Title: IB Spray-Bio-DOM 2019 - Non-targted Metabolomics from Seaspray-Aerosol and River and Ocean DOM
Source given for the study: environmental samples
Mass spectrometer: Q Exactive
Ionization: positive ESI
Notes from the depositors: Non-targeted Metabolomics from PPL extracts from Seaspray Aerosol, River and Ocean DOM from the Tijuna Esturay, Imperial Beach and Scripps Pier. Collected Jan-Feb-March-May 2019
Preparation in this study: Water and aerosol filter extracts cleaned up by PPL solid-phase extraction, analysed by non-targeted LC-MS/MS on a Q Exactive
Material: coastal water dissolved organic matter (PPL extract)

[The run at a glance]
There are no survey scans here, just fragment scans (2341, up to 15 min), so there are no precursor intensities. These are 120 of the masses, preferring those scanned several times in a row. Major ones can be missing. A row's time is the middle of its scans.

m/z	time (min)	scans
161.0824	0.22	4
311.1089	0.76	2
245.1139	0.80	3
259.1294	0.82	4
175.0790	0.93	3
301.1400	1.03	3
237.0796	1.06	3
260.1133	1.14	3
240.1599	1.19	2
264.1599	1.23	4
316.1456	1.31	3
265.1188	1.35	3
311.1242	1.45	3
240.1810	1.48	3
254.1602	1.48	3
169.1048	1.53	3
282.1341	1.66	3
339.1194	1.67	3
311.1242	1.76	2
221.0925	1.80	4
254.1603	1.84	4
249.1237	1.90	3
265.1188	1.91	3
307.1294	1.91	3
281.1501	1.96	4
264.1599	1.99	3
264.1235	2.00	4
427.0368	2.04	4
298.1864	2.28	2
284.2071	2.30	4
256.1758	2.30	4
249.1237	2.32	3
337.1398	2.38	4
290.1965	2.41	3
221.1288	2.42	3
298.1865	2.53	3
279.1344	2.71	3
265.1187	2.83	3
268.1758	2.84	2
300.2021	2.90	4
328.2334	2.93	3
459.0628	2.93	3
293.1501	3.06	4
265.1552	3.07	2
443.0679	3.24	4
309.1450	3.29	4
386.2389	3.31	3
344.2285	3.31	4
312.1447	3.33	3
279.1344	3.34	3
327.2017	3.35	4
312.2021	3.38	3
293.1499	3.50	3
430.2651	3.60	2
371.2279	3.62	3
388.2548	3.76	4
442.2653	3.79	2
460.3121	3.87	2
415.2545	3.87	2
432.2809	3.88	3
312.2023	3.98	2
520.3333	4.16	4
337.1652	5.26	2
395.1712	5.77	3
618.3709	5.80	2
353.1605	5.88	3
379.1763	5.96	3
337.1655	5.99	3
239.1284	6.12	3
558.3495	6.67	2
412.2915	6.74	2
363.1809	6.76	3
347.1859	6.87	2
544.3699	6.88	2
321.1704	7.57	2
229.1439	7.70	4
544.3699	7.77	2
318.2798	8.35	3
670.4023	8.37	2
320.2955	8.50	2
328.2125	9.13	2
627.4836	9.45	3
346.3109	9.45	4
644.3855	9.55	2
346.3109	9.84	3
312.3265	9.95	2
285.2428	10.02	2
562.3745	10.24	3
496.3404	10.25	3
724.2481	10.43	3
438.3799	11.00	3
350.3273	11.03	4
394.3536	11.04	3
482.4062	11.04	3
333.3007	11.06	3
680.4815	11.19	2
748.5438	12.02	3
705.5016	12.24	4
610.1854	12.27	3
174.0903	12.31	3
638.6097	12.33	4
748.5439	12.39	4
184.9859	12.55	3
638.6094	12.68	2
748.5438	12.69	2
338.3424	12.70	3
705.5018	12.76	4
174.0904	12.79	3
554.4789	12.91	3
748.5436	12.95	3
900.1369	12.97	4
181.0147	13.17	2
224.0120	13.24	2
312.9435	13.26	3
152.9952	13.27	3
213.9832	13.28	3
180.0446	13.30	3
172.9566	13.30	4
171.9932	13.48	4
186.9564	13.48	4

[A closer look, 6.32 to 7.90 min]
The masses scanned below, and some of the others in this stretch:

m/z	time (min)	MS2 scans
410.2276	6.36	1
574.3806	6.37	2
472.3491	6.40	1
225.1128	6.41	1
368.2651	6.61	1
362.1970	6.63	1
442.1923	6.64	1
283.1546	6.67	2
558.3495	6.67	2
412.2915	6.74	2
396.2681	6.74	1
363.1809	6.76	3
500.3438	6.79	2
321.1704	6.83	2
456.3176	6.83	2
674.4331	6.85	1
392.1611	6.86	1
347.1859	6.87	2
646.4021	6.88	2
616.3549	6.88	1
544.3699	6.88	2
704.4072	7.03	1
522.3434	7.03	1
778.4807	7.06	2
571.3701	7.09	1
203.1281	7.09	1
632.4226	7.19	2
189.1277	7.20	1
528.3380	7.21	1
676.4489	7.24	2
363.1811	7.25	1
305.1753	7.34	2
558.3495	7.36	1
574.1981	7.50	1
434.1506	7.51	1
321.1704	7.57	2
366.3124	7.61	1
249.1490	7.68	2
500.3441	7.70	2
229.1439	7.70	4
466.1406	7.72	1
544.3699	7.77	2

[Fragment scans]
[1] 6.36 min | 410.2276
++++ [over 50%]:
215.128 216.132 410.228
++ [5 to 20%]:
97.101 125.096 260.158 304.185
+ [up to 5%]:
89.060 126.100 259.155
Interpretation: By mass alone: 125.096 C8H13O+, 97.101 C7H13+.

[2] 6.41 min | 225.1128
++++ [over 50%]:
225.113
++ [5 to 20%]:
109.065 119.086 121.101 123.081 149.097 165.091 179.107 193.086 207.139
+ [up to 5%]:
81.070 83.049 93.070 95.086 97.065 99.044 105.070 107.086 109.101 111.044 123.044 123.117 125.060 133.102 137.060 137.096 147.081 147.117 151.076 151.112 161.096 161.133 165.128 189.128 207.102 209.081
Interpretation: Ion C12H17O4+, likely [M+H]+ of C12H16O4; structure open. Estimated probability 0.88.
Peak formulas, by exact mass: 81.070 = C6H9+ | 83.049 = C5H7O+ | 93.070 = C7H9+ | 95.086 = C7H11+ | 97.065 = C6H9O+ | 99.044 = C5H7O2+ | 105.070 = C8H9+ | 107.086 = C8H11+ | 109.065 = C7H9O+ | 109.101 = C8H13+ | 111.044 = C6H7O2+ | 119.086 = C9H11+ | 121.101 = C9H13+ | 123.044 = C7H7O2+ | 123.081 = C8H11O+ | 123.117 = C9H15+ | 125.060 = C7H9O2+ | 133.102 = C10H13+ | 137.060 = C8H9O2+ | 137.096 = C9H13O+ | 147.081 = C10H11O+ | 147.117 = C11H15+ | 149.097 = C10H13O+ | 151.076 = C9H11O2+ | 151.112 = C10H15O+ | 161.096 = C11H13O+ | 165.091 = C10H13O2+ | 179.107 = C11H15O2+ | 193.086 = C11H13O3+ | 207.102 = C12H15O3+ | 209.081 = C11H13O4+ | 225.113 = C12H17O4+ precursor

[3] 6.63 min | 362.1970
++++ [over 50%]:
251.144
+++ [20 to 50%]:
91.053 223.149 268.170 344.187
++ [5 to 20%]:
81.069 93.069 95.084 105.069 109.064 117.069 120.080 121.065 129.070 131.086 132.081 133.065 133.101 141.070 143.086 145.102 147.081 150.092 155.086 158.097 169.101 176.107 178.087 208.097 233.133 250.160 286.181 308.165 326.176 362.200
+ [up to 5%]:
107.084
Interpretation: The ion is C20H28NO5+. Estimated probability 1.00.
Peak formulas, by exact mass: 121.065 = C8H9O+ | 129.070 = C10H9+ | 131.086 = C10H11+ | 132.081 = C9H10N+ | 133.065 = C9H9O+ | 133.101 = C10H13+ | 141.070 = C11H9+ | 143.086 = C11H11+ | 145.102 = C11H13+ | 147.081 = C10H11O+ | 150.092 = C9H12NO+ | 155.086 = C12H11+ | 158.097 = C11H12N+ | 169.101 = C13H13+ | 176.107 = C11H14NO+ | 178.087 = C10H12NO2+ | 208.097 = C11H14NO3+ | 223.149 = C17H19+ | 233.133 = C18H17+ | 250.160 = C18H20N+ | 251.144 = C18H19O+ | 268.170 = C18H22NO+ | 286.181 = C18H24NO2+ | 308.165 = C20H22NO2+ | 326.176 = C20H24NO3+ | 344.187 = C20H26NO4+ | 362.200 = C20H28NO5+ precursor

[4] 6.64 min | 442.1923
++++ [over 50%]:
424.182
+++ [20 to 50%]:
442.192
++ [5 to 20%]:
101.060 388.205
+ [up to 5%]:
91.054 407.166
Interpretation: Level 4: C17H31NO12 | [M+H]+.
Peak formulas, by exact mass: 91.054 = C7H7+ | 101.060 = C5H9O2+ | 424.182 = C17H30NO11+ | 442.192 = C17H32NO12+ precursor

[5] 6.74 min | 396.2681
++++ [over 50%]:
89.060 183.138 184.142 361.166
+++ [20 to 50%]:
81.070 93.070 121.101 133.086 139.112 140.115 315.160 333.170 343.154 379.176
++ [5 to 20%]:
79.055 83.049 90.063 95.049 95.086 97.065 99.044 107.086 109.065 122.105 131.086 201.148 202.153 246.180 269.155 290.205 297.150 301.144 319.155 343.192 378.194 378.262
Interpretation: The ion is C19H39O8+. The selected precursor is its M+1 isotope peak.

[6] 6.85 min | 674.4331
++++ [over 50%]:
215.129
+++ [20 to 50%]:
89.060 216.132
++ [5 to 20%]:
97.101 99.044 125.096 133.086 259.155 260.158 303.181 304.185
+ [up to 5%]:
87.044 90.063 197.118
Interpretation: Ion C31H64NO14+, likely [M+NH4]+ of C31H60O14; structure open. Estimated probability 0.90.
Peak formulas, by exact mass: 87.044 = C4H7O2+ | 89.060 = C4H9O2+ | 97.101 = C7H13+ | 99.044 = C5H7O2+ | 125.096 = C8H13O+ | 133.086 = C6H13O3+ | 197.118 = C11H17O3+ | 215.129 = C11H19O4+ | 259.155 = C13H23O5+ | 303.181 = C15H27O6+

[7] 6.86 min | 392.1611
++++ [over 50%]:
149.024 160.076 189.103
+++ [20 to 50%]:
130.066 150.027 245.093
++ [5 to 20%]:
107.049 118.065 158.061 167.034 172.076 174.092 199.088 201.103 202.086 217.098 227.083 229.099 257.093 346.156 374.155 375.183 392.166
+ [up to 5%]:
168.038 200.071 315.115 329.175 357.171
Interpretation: Ion C22H22N3O4+, likely [M+H]+ of C22H21N3O4; structure open. Estimated probability 0.79.
Peak formulas, by exact mass: 107.049 = C7H7O+ | 118.065 = C8H8N+ | 130.066 = C9H8N+ | 149.024 = C8H5O3+ | 158.061 = C10H8NO+ | 160.076 = C10H10NO+ | 167.034 = C8H7O4+ | 172.076 = C11H10NO+ | 174.092 = C11H12NO+ | 189.103 = C11H13N2O+ | 199.088 = C12H11N2O+ | 200.071 = C12H10NO2+ | 201.103 = C12H13N2O+ | 202.086 = C12H12NO2+ | 217.098 = C12H13N2O2+ | 227.083 = C13H11N2O2+ | 245.093 = C13H13N2O3+ | 257.093 = C14H13N2O3+ | 346.156 = C21H20N3O2+
Structure candidates for C22H21N3O4 [M+H]+, most likely first: N#CCCOc1ccc(C2OC(c3c[nH]c4ccccc34)C(=O)NC2CO)cc1 (34%) | other (66%)

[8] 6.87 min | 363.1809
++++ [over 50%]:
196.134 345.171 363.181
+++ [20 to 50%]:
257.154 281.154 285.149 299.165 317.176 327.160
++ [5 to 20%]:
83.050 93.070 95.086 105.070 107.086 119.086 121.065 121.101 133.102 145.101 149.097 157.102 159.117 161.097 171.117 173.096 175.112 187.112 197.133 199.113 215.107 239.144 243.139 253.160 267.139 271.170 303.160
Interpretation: Ion C20H27O6+, likely [M+H]+ of C20H26O6; structure open. Estimated probability 0.89.
Peak formulas, by exact mass: 83.050 = C5H7O+ | 93.070 = C7H9+ | 95.086 = C7H11+ | 105.070 = C8H9+ | 107.086 = C8H11+ | 119.086 = C9H11+ | 121.065 = C8H9O+ | 121.101 = C9H13+ | 133.102 = C10H13+ | 145.101 = C11H13+ | 149.097 = C10H13O+ | 157.102 = C12H13+ | 159.117 = C12H15+ | 161.097 = C11H13O+ | 171.117 = C13H15+ | 173.096 = C12H13O+ | 175.112 = C12H15O+ | 187.112 = C13H15O+ | 197.133 = C15H17+ | 199.113 = C14H15O+ | 215.107 = C14H15O2+ | 239.144 = C17H19O+ | 243.139 = C16H19O2+ | 253.160 = C18H21O+ | 257.154 = C17H21O2+ | 267.139 = C18H19O2+ | 271.170 = C18H23O2+ | 281.154 = C19H21O2+ | 285.149 = C18H21O3+ | 299.165 = C19H23O3+ | 303.160 = C18H23O4+ | 317.176 = C19H25O4+ | 327.160 = C20H23O4+ | 345.171 = C20H25O5+ | 363.181 = C20H27O6+ precursor

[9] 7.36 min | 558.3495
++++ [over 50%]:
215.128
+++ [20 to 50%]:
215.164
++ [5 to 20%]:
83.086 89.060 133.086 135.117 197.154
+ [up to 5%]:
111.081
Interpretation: Ion C25H52NO12+, likely [M+NH4]+ of C25H48O12; structure open. Estimated probability 0.86.
Peak formulas, by exact mass: 83.086 = C6H11+ | 89.060 = C4H9O2+ | 111.081 = C7H11O+ | 133.086 = C6H13O3+ | 135.117 = C10H15+ | 197.154 = C12H21O2+ | 215.128 = C11H19O4+ | 215.164 = C12H23O3+
Structure candidates for C25H48O12 [M+NH4]+, most likely first: O=C(O)CCCCCCCC(=O)OCCOCCOCCOCCOCCOCCOCCOCCO (in silico) (6%) | CC=C(C)C(=O)OCCOCCOCCOCCOCCOCCOCCOCCOCCOCCO (4%) | other (90%)

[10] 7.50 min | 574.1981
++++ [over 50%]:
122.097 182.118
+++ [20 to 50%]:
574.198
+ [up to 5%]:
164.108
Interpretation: The ion is best explained as C21H36NO17+.
Peak formulas, by exact mass: 122.097 = C8H12N+ | 164.108 = C10H14NO+ | 182.118 = C10H16NO2+ | 574.198 = C21H36NO17+ precursor

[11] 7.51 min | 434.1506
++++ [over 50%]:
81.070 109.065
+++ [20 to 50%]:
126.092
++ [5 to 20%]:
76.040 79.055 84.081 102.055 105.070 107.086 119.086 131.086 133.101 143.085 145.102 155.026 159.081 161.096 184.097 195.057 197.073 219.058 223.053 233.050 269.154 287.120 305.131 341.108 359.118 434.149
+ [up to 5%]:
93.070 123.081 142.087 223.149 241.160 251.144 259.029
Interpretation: Mass differences fit C2H5NO2 to 359.118. By mass alone: 145.102 C11H13+, 143.085 C11H11+, 133.101 C10H13+, 131.086 C10H11+, 126.092 C7H12NO+, 119.086 C9H11+, 109.065 C7H9O+, 107.086 C8H11+, 105.070 C8H9+, 102.055 C4H8NO2+, 84.081 C5H10N+, 81.070 C6H9+, 79.055 C6H7+, 76.040 C2H6NO2+.

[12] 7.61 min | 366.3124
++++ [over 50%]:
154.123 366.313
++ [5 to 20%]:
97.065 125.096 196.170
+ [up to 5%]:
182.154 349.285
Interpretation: Ion C21H40N3O2+, likely [M+H]+ of C21H39N3O2; structure open. Estimated probability 0.97.
Peak formulas, by exact mass: 97.065 = C6H9O+ | 125.096 = C8H13O+ | 154.123 = C9H16NO+ | 182.154 = C11H20NO+ | 196.170 = C12H22NO+ | 349.285 = C21H37N2O2+ | 366.313 = C21H40N3O2+ precursor

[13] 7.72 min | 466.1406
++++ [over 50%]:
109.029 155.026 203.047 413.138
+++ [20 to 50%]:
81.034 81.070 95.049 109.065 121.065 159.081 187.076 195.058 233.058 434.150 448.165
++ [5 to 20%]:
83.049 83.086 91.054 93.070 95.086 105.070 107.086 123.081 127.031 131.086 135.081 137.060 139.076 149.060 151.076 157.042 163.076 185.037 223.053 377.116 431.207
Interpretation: By mass alone: 151.076 C9H11O2+, 139.076 C8H11O2+, 135.081 C9H11O+, 131.086 C10H11+, 123.081 C8H11O+, 121.065 C8H9O+, 109.065 C7H9O+, 109.029 C6H5O2+, 107.086 C8H11+, 105.070 C8H9+, 95.086 C7H11+, 95.049 C6H7O+, 93.070 C7H9+, 91.054 C7H7+, 83.086 C6H11+, 83.049 C5H7O+, 81.070 C6H9+, 81.034 C5H5O+.

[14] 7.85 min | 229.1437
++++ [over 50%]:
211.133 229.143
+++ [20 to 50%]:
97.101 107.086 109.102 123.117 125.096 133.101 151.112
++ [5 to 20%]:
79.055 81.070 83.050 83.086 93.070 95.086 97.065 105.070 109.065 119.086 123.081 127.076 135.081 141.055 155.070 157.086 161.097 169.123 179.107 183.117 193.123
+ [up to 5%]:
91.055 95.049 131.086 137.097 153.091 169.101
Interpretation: The ion is C12H21O4+. Estimated probability 1.00.
Peak formulas, by exact mass: 79.055 = C6H7+ | 81.070 = C6H9+ | 83.050 = C5H7O+ | 83.086 = C6H11+ | 91.055 = C7H7+ | 93.070 = C7H9+ | 95.049 = C6H7O+ | 95.086 = C7H11+ | 97.065 = C6H9O+ | 97.101 = C7H13+ | 105.070 = C8H9+ | 107.086 = C8H11+ | 109.065 = C7H9O+ | 109.102 = C8H13+ | 119.086 = C9H11+ | 123.081 = C8H11O+ | 123.117 = C9H15+ | 125.096 = C8H13O+ | 127.076 = C7H11O2+ | 131.086 = C10H11+ | 133.101 = C10H13+ | 135.081 = C9H11O+ | 137.097 = C9H13O+ | 141.055 = C7H9O3+ | 151.112 = C10H15O+ | 153.091 = C9H13O2+ | 155.070 = C8H11O3+ | 157.086 = C8H13O3+ | 161.097 = C11H13O+ | 169.123 = C10H17O2+ | 179.107 = C11H15O2+ | 193.123 = C12H17O2+ | 211.133 = C12H19O3+ | 229.143 = C12H21O4+ precursor

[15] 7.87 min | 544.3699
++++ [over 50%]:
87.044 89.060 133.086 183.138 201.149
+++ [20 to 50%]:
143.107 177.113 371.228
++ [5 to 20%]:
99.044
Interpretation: Ion C25H54NO11+, likely [M+NH4]+ of C25H50O11; structure open. Estimated probability 1.00.
Peak formulas, by exact mass: 87.044 = C4H7O2+ | 89.060 = C4H9O2+ | 99.044 = C5H7O2+ | 133.086 = C6H13O3+ | 143.107 = C8H15O2+ | 177.113 = C8H17O4+ | 183.138 = C11H19O2+ | 201.149 = C11H21O3+ | 371.228 = C16H35O9+

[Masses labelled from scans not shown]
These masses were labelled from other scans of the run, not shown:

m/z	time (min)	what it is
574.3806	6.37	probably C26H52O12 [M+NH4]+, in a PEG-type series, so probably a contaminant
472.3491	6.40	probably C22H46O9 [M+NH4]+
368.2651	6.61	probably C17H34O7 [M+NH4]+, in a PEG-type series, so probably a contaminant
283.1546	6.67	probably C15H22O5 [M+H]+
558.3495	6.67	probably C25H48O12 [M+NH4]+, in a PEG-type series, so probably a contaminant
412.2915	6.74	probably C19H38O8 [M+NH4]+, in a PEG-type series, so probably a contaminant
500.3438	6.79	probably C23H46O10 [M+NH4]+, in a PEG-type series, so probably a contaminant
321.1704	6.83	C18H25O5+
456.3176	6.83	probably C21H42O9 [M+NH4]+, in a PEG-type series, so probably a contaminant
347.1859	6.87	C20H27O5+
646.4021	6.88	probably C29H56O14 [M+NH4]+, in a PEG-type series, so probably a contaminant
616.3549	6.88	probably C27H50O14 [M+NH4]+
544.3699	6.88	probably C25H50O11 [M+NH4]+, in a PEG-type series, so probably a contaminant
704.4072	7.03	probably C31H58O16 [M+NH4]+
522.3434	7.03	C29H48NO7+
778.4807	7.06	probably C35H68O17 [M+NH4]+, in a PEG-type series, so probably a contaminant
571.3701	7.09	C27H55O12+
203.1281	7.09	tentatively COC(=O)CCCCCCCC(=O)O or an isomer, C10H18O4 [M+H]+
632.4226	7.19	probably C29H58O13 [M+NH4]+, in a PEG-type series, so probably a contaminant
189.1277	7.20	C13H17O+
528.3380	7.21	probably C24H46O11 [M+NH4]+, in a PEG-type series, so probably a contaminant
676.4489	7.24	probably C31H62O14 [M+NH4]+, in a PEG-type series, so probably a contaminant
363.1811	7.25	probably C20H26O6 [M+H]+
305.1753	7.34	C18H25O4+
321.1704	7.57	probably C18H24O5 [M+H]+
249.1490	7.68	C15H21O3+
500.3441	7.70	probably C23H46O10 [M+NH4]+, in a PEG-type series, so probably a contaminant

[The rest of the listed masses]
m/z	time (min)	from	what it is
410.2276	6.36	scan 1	unassigned
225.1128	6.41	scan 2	probably C12H16O4 [M+H]+
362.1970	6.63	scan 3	C20H28NO5+
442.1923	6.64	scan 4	probably C17H31NO12 [M+H]+
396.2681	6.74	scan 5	perhaps an isotope peak of C19H39O8+
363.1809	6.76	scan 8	probably C20H26O6 [M+H]+
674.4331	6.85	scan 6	probably C31H60O14 [M+NH4]+, in a PEG-type series, so probably a contaminant
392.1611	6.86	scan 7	probably C22H21N3O4 [M+H]+
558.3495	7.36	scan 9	probably C25H48O12 [M+NH4]+, in a PEG-type series, so probably a contaminant
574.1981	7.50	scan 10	C21H36NO17+
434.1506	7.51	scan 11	unassigned
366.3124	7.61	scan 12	probably C21H39N3O2 [M+H]+
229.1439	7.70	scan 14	C12H21O4+
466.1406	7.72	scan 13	unassigned
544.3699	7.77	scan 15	probably C25H50O11 [M+NH4]+, in a PEG-type series, so probably a contaminant